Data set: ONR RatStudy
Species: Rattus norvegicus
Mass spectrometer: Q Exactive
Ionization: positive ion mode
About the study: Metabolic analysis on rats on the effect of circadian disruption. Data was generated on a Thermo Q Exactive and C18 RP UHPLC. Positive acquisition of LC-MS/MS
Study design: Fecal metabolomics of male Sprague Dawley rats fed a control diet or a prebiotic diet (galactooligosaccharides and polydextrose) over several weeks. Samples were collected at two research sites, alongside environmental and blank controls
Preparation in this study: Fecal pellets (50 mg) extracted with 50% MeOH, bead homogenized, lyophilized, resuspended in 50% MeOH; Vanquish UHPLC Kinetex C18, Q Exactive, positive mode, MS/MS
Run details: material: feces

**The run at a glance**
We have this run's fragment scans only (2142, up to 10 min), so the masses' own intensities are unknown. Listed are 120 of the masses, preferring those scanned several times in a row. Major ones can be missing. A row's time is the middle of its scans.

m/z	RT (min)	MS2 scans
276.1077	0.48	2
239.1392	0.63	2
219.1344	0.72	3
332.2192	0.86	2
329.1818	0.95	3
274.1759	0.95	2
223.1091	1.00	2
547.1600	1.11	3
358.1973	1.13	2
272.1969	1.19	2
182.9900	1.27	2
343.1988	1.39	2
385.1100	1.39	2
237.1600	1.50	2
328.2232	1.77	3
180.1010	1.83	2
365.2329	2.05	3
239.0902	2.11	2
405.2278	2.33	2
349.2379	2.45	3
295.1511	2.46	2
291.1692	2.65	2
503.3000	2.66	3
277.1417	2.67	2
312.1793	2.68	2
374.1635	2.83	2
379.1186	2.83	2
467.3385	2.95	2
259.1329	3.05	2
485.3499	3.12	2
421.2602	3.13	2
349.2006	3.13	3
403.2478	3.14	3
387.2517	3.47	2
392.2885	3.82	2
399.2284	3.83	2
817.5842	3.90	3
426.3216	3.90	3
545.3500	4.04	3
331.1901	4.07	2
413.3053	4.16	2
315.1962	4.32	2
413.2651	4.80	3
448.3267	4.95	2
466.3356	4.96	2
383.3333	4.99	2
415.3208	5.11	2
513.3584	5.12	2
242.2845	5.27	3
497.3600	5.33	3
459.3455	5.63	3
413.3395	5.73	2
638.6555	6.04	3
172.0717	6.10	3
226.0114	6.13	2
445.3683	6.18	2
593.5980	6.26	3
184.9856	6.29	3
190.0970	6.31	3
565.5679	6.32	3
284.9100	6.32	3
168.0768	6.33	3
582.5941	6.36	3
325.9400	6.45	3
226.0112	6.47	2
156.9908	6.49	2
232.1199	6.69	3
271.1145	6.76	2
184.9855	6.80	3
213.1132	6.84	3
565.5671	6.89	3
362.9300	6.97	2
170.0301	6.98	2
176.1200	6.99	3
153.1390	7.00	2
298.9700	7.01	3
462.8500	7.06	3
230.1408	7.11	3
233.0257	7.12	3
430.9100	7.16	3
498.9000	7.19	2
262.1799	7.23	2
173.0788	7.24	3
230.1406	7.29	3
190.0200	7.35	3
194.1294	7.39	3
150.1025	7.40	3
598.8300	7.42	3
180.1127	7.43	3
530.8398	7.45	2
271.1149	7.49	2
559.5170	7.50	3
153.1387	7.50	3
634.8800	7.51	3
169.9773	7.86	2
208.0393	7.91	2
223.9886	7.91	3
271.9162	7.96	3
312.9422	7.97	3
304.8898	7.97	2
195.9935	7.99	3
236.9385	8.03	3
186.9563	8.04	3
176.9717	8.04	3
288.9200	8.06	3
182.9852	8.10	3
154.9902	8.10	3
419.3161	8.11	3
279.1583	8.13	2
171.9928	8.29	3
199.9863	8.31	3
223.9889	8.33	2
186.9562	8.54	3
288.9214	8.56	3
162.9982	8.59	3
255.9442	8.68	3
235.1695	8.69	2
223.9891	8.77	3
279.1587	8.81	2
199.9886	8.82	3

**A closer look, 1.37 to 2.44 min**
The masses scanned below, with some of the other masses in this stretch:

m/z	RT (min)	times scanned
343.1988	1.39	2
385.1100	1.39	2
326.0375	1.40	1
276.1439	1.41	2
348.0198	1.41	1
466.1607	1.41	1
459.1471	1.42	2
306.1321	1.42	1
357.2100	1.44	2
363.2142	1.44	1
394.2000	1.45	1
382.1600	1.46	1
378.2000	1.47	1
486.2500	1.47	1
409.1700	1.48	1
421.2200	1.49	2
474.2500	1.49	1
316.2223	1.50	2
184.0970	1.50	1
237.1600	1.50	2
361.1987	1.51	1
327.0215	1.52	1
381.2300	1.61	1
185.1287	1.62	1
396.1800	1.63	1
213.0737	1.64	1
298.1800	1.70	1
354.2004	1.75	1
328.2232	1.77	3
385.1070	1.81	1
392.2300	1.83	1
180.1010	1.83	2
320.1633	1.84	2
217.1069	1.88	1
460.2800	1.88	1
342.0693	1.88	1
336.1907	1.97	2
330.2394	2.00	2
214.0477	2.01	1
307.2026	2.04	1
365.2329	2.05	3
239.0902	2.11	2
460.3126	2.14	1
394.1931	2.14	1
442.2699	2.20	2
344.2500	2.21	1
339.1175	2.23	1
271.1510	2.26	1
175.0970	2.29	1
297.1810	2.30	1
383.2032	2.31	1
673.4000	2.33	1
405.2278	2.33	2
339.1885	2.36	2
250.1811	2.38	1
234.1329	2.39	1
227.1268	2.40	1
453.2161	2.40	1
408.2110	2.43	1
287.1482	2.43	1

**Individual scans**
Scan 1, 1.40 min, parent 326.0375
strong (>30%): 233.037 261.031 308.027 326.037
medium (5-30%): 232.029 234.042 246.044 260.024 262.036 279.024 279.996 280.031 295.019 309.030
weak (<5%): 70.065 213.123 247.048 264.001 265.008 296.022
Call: [M+H]+ of C11H11N5O3S2, probably Urothion, CSc1c(C(O)CO)sc2nc3nc(N)[nH]c(=O)c3nc12. Confidence 0.77.
Peaks:
70.065 C4H8N+
232.029 C9H6N5OS+
233.037 C9H7N5OS+•
246.044 C10H8N5OS+
260.024 C10H6N5O2S+
261.031 C10H7N5O2S+•
279.024 C10H9N5OS2+•
279.996 C9H6N5O2S2+
280.031 C10H10N5OS2+
295.019 C10H9N5O2S2+•
308.027 C11H10N5O2S2+
326.037 C11H12N5O3S2+ (precursor)
Ranked candidates for C11H11N5O3S2 [M+H]+:
0.77 Urothion, CSc1c(C(O)CO)sc2nc3nc(N)[nH]c(=O)c3nc12
0.23 other

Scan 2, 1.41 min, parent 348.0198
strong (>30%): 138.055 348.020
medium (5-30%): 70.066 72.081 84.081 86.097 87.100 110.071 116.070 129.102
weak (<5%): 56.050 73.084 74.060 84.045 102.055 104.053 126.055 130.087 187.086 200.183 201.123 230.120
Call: Elutes with scan 1, and together they fit one molecule, C11H11N5O3S2, as [M+H]+ there and [M+Na]+ here. So this ion is probably C11H11N5NaO3S2+.

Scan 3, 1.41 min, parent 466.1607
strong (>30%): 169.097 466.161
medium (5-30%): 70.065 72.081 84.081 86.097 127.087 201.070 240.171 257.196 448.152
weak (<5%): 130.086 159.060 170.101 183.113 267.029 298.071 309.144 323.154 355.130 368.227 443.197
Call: Candidate ion formulas, none certain: C24H24N3O7+ 0.63. Top candidate: [M+H]+ of C24H23N3O7. Under C24H24N3O7+: assigned ions: 448.152 C24H22N3O6+, 355.130 C19H19N2O5+, 323.154 C23H19N2+, 298.071 C16H12NO5+, 201.070 C16H9+, 183.113 C9H15N2O2+, 169.097 C8H13N2O2+, 130.086 C6H12NO2+, 127.087 C6H11N2O+, 86.097 C5H12N+, 84.081 C5H10N+, 72.081 C4H10N+, 70.065 C4H8N+. Losses from the precursor: H2O to 448.152.

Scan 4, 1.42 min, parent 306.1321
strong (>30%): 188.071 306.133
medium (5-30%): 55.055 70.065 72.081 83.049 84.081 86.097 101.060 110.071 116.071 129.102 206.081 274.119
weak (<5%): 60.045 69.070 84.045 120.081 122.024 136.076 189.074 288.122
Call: Ion formula probably C16H20NO5+. A better scan would help confirm this. Confidence 0.64.
Peaks:
55.055 C4H7+
60.045 C2H6NO+
69.070 C5H9+
70.065 C4H8N+
72.081 C4H10N+
83.049 C5H7O+
84.045 C4H6NO+
84.081 C5H10N+
86.097 C5H12N+
101.060 C5H9O2+
116.071 C5H10NO2+
120.081 C8H10N+
122.024 C6H4NO2+
136.076 C8H10NO+
188.071 C11H10NO2+
206.081 C11H12NO3+
288.122 C16H18NO4+
306.133 C16H20NO5+ (precursor)

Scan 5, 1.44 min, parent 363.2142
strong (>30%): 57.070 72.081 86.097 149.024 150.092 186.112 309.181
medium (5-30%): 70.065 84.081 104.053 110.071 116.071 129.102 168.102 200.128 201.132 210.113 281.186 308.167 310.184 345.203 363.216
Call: Ion C16H31N2O7+, likely [M+H]+ of C16H30N2O7; structure open. Confidence 0.87.
Peaks:
57.070 C4H9+
70.065 C4H8N+
72.081 C4H10N+
84.081 C5H10N+
86.097 C5H12N+
116.071 C5H10NO2+
129.102 C6H13N2O+
149.024 C8H5O3+
150.092 C9H12NO+
168.102 C9H14NO2+
186.112 C9H16NO3+
200.128 C10H18NO3+
281.186 C15H25N2O3+
309.181 C16H25N2O4+
345.203 C16H29N2O6+
363.216 C16H31N2O7+ (precursor)

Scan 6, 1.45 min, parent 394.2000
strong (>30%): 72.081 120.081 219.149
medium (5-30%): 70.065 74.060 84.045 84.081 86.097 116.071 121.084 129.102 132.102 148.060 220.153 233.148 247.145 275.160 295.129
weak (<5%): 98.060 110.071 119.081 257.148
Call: Tentatively Val-Phe-Glu, CC(C)C(N)C(=O)NC(Cc1ccccc1)C(=O)NC(CCC(=O)O)C(=O)O or a related isomer (C19H27N3O6, [M+H]+). Confidence 0.54.
Peaks:
70.065 C4H8N+
72.081 C4H10N+
74.060 C3H8NO+
84.045 C4H6NO+
84.081 C5H10N+
86.097 C5H12N+
116.071 C5H10NO2+
120.081 C8H10N+
129.102 C6H13N2O+
132.102 C6H14NO2+
148.060 C5H10NO4+
219.149 C13H19N2O+
233.148 C10H21N2O4+
247.145 C14H19N2O2+
275.160 C12H23N2O5+
295.129 C14H19N2O5+

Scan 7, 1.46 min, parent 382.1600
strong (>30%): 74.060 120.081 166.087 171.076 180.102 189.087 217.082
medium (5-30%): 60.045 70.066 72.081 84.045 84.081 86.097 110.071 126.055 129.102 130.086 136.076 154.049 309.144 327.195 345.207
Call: Ion C17H24N3O7+, likely [M+H]+ of C17H23N3O7; structure open. Confidence 0.98.
Peaks:
60.045 C2H6NO+
70.066 C4H8N+
72.081 C4H10N+
74.060 C3H8NO+
84.045 C4H6NO+
84.081 C5H10N+
86.097 C5H12N+
110.071 C5H8N3+
120.081 C8H10N+
126.055 C6H8NO2+
129.102 C6H13N2O+
130.086 C6H12NO2+
136.076 C8H10NO+
154.049 C7H8NO3+
166.087 C9H12NO2+
171.076 C7H11N2O3+
180.102 C10H14NO2+
189.087 C7H13N2O4+
217.082 C8H13N2O5+
309.144 C15H21N2O5+
Ranked candidates for C17H23N3O7 [M+H]+:
0.13 Thr-Asp-Phe, CC(O)C(N)C(=O)NC(CC(=O)O)C(=O)NC(Cc1ccccc1)C(=O)O
0.05 Asp-Thr-Phe, CC(O)C(NC(=O)C(N)CC(=O)O)C(=O)NC(Cc1ccccc1)C(=O)O
0.82 other

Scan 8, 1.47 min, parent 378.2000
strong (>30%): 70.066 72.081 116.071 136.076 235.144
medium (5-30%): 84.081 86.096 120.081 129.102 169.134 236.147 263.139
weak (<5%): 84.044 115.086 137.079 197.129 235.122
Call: Ion C19H28N3O5+, likely [M+H]+ of C19H27N3O5; structure open. Confidence 0.86. Class: Carboxylic acids and derivatives. A better scan would help confirm this.
Peaks:
70.066 C4H8N+
72.081 C4H10N+
84.044 C4H6NO+
84.081 C5H10N+
86.096 C5H12N+
115.086 C5H11N2O+
116.071 C5H10NO2+
120.081 C8H10N+
129.102 C6H13N2O+
136.076 C8H10NO+
169.134 C9H17N2O+
235.144 C13H19N2O2+
263.139 C14H19N2O3+
Ranked candidates for C19H27N3O5 [M+H]+:
0.22 Val-Tyr-Pro, CC(C)C(N)C(=O)NC(Cc1ccc(O)cc1)C(=O)N1CCCC1C(=O)O
0.16 Tyr-Val-Pro, CC(C)C(NC(=O)C(N)Cc1ccc(O)cc1)C(=O)N1CCCC1C(=O)O
0.62 other

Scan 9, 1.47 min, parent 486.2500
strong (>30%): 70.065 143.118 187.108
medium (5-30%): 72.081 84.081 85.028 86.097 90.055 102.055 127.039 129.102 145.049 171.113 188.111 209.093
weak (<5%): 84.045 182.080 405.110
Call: Low-mass fragments fit 102.055 C4H8NO2+, 90.055 C3H8NO2+, 86.097 C5H12N+, 85.028 C4H5O2+, 84.081 C5H10N+, 72.081 C4H10N+, 70.065 C4H8N+. Commonly read as 86.097 (leucine or isoleucine immonium), 70.065 (proline immonium), though other structures fit.

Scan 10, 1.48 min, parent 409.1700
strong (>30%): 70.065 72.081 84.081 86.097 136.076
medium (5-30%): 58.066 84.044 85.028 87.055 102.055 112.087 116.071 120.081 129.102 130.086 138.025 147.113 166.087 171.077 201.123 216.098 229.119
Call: Low-mass fragments fit 147.113 C6H15N2O2+, 120.081 C8H10N+, 116.071 C5H10NO2+, 112.087 C5H10N3+, 102.055 C4H8NO2+, 87.055 C3H7N2O+, 86.097 C5H12N+, 85.028 C4H5O2+, 84.081 C5H10N+, 84.044 C4H6NO+, 72.081 C4H10N+, 70.065 C4H8N+, 58.066 C3H8N+. Commonly read as 120.081 (phenylalanine immonium), 86.097 (leucine or isoleucine immonium), 84.081 (lysine or pipecolate immonium), though other structures fit.

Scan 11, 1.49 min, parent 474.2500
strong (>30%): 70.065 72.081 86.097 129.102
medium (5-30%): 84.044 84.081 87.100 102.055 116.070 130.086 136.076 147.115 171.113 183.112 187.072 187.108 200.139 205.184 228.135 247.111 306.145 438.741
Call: Low-mass fragments fit 136.076 C8H10NO+, 116.070 C5H10NO2+, 102.055 C4H8NO2+, 86.097 C5H12N+, 84.081 C5H10N+, 84.044 C4H6NO+, 72.081 C4H10N+, 70.065 C4H8N+. Commonly read as 86.097 (leucine or isoleucine immonium), 84.081 (lysine or pipecolate immonium), 70.065 (proline immonium), though other structures fit.

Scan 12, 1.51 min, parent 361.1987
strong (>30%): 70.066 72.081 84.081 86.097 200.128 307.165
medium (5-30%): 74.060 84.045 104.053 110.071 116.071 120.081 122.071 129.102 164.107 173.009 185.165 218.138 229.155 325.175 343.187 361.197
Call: Ion C16H29N2O7+, likely [M+H]+ of C16H28N2O7; structure open. Confidence 0.85. Class: Carboxylic acids and derivatives.
Peaks:
70.066 C4H8N+
72.081 C4H10N+
74.060 C3H8NO+
84.045 C4H6NO+
84.081 C5H10N+
86.097 C5H12N+
116.071 C5H10NO2+
120.081 C8H10N+
129.102 C6H13N2O+
164.107 C10H14NO+
173.009 C6H5O6+
185.165 C10H21N2O+
200.128 C10H18NO3+
218.138 C10H20NO4+
229.155 C11H21N2O3+
307.165 C16H23N2O4+
325.175 C16H25N2O5+
343.187 C16H27N2O6+
361.197 C16H29N2O7+ (precursor)

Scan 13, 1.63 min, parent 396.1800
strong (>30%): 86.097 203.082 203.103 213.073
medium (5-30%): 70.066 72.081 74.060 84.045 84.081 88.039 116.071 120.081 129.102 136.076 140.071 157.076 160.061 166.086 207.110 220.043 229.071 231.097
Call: Candidate ion formulas, none certain: C15H30N3O7S+ 0.19. Low-mass fragments fit 157.076 C10H9N2+, 120.081 C8H10N+, 116.071 C5H10NO2+, 88.039 C3H6NO2+, 86.097 C5H12N+, 84.081 C5H10N+, 84.045 C4H6NO+, 74.060 C3H8NO+, 72.081 C4H10N+, 70.066 C4H8N+. Commonly read as 120.081 (phenylalanine immonium), 86.097 (leucine or isoleucine immonium), 84.081 (lysine or pipecolate immonium), though other structures fit.

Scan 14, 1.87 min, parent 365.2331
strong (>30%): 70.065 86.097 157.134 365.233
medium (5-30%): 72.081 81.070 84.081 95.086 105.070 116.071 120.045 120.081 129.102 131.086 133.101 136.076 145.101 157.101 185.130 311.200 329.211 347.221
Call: Losses from the precursor: 2 H2O to 329.211, 3 H2O to 311.200. Low-mass fragments fit 157.101 C12H13+, 145.101 C11H13+, 133.101 C10H13+, 131.086 C10H11+, 120.081 C8H10N+, 116.071 C5H10NO2+, 105.070 C8H9+, 95.086 C7H11+, 86.097 C5H12N+, 84.081 C5H10N+, 81.070 C6H9+, 72.081 C4H10N+, 70.065 C4H8N+. Commonly read as 120.081 (phenylalanine immonium), 86.097 (leucine or isoleucine immonium), 84.081 (lysine or pipecolate immonium), though other structures fit.

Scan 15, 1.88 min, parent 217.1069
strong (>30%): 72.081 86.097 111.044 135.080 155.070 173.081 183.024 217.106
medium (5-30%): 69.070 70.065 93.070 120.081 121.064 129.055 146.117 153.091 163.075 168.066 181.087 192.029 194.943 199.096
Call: Losses from the precursor: H2O to 199.096, 2 H2O to 181.087, 3 H2O to 163.075, CH2O2 + H2O to 153.091. Low-mass fragments fit 129.055 C6H9O3+, 120.081 C8H10N+, 93.070 C7H9+, 86.097 C5H12N+, 72.081 C4H10N+, 70.065 C4H8N+, 69.070 C5H9+. Commonly read as 120.081 (phenylalanine immonium), 86.097 (leucine or isoleucine immonium), though other structures fit.

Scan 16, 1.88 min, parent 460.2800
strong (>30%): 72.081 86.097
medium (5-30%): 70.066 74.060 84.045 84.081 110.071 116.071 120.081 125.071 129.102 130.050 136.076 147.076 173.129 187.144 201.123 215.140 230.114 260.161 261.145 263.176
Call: Ion C20H38N5O7+, likely [M+H]+ of C20H37N5O7; structure open. A better scan would help confirm this. Confidence 0.81.
Peaks:
70.066 C4H8N+
72.081 C4H10N+
74.060 C3H8NO+
84.045 C4H6NO+
84.081 C5H10N+
86.097 C5H12N+
110.071 C5H8N3+
116.071 C5H10NO2+
120.081 C8H10N+
125.071 C6H9N2O+
129.102 C6H13N2O+
130.050 C5H8NO3+
136.076 C8H10NO+
147.076 C5H11N2O3+
173.129 C8H17N2O2+
187.144 C9H19N2O2+
201.123 C9H17N2O3+
215.140 C10H19N2O3+
230.114 C9H16N3O4+
260.161 C11H22N3O4+
261.145 C11H21N2O5+
263.176 C15H23N2O2+

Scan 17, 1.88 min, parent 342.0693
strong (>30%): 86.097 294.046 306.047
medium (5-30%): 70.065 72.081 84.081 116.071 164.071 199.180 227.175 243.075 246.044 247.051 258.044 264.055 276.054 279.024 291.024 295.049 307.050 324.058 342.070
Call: Losses from the precursor: H2O to 324.058, 2 H2O to 306.047. Low-mass fragments fit 116.071 C5H10NO2+, 86.097 C5H12N+, 84.081 C5H10N+, 72.081 C4H10N+, 70.065 C4H8N+. Commonly read as 86.097 (leucine or isoleucine immonium), though other structures fit.

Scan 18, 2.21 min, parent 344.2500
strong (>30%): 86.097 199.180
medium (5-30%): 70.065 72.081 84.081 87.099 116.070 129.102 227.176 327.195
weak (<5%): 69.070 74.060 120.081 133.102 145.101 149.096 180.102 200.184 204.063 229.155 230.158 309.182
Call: Low-mass fragments fit 116.070 C5H10NO2+, 86.097 C5H12N+, 84.081 C5H10N+, 72.081 C4H10N+, 70.065 C4H8N+. Commonly read as 86.097 (leucine or isoleucine immonium), 70.065 (proline immonium), though other structures fit.

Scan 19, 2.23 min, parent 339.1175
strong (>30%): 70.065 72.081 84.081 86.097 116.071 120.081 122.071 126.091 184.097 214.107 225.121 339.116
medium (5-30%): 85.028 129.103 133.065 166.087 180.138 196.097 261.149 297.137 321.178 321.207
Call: Low-mass fragments fit 129.103 C6H13N2O+, 122.071 C6H8N3+, 120.081 C8H10N+, 116.071 C5H10NO2+, 86.097 C5H12N+, 85.028 C4H5O2+, 84.081 C5H10N+, 72.081 C4H10N+, 70.065 C4H8N+. Commonly read as 120.081 (phenylalanine immonium), 86.097 (leucine or isoleucine immonium), 84.081 (lysine or pipecolate immonium), though other structures fit.

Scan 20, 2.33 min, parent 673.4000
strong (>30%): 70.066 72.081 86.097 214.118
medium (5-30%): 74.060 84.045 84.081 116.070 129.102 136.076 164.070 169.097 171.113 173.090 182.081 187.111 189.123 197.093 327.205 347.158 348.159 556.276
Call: Low-mass fragments fit 116.070 C5H10NO2+, 86.097 C5H12N+, 84.081 C5H10N+, 84.045 C4H6NO+, 74.060 C3H8NO+, 72.081 C4H10N+, 70.066 C4H8N+. Commonly read as 86.097 (leucine or isoleucine immonium), 70.066 (proline immonium), though other structures fit.

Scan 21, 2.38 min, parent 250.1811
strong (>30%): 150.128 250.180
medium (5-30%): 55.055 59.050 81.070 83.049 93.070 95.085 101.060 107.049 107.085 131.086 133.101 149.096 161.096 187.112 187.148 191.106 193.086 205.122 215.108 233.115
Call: Ion formula probably C15H24NO2+. Confidence 0.72.
Peaks:
55.055 C4H7+
59.050 C3H7O+
81.070 C6H9+
83.049 C5H7O+
93.070 C7H9+
95.085 C7H11+
101.060 C5H9O2+
107.049 C7H7O+
107.085 C8H11+
131.086 C10H11+
133.101 C10H13+
149.096 C10H13O+
150.128 C10H16N+
161.096 C11H13O+
187.112 C13H15O+
187.148 C14H19+
191.106 C12H15O2+
205.122 C13H17O2+
250.180 C15H24NO2+ (precursor)
Ranked candidates for C15H20O2 [M+NH4]+:
0.26 C=C1C(=O)OC2CC3(C)CCCC(=C)C3CC12
0.06 C=C1C(=O)OC2CC3(C)CCC=C(C)C3CC12
0.06 Alloalantolactone, C=C1C(=O)OC2CC3(C)CCCC(C)=C3CC12
0.62 other

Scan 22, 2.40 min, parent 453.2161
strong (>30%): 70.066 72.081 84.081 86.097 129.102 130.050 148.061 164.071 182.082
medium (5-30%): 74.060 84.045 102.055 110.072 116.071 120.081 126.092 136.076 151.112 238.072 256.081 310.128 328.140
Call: Low-mass fragments fit 151.112 C10H15O+, 130.050 C5H8NO3+, 126.092 C7H12NO+, 120.081 C8H10N+, 116.071 C5H10NO2+, 102.055 C4H8NO2+, 86.097 C5H12N+, 84.081 C5H10N+, 84.045 C4H6NO+, 74.060 C3H8NO+, 72.081 C4H10N+, 70.066 C4H8N+. Commonly read as 120.081 (phenylalanine immonium), 86.097 (leucine or isoleucine immonium), 84.081 (lysine or pipecolate immonium), though other structures fit.

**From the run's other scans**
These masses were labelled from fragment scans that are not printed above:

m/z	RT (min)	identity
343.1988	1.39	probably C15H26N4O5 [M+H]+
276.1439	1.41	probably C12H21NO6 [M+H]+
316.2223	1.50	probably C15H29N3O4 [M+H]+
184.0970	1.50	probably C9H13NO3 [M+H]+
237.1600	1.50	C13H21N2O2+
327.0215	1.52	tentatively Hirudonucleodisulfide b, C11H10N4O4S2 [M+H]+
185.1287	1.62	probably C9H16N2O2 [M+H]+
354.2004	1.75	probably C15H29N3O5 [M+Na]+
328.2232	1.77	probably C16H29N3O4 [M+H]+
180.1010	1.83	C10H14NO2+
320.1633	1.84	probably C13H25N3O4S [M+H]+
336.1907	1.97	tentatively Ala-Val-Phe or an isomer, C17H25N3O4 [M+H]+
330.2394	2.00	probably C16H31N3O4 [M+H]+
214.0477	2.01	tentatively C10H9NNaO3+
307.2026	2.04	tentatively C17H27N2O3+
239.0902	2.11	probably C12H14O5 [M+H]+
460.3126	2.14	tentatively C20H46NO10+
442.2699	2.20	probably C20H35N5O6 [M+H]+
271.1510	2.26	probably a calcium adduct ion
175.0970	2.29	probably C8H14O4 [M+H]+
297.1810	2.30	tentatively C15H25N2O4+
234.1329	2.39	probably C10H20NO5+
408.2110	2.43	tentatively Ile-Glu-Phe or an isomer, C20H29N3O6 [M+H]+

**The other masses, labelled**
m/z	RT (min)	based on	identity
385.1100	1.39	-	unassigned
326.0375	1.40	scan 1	likely Urothion, C11H11N5O3S2 [M+H]+
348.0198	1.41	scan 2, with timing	probably [M+Na]+ of the molecule that gives 326.0375 (likely Urothion)
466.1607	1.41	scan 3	unassigned
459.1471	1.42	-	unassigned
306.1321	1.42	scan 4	tentatively C16H20NO5+
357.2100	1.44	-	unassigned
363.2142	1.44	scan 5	probably C16H30N2O7 [M+H]+
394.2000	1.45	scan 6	tentatively Val-Phe-Glu or an isomer, C19H27N3O6 [M+H]+
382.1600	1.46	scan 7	probably C17H23N3O7 [M+H]+
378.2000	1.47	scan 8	probably C19H27N3O5 [M+H]+
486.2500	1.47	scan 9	unassigned
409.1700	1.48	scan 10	unassigned
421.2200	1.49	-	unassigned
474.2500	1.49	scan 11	unassigned
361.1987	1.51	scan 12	probably C16H28N2O7 [M+H]+
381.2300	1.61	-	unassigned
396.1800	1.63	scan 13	unassigned
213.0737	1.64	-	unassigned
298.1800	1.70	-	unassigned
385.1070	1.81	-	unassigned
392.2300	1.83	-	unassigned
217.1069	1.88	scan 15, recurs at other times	unassigned (perhaps background, or a peak's tail)
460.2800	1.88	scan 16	probably C20H37N5O7 [M+H]+
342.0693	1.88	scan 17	unassigned
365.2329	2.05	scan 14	unassigned
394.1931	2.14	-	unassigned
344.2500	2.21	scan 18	unassigned
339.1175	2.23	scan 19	unassigned
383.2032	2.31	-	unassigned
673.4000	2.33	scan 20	unassigned
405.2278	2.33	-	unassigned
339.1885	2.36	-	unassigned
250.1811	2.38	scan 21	tentatively C15H24NO2+
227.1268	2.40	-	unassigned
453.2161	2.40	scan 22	unassigned
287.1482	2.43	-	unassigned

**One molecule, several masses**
- At 1.40 min, 2 masses probably come from one molecule, likely Urothion (C11H11N5O3S2): 326.0375 [M+H]+ and 348.0198 [M+Na]+.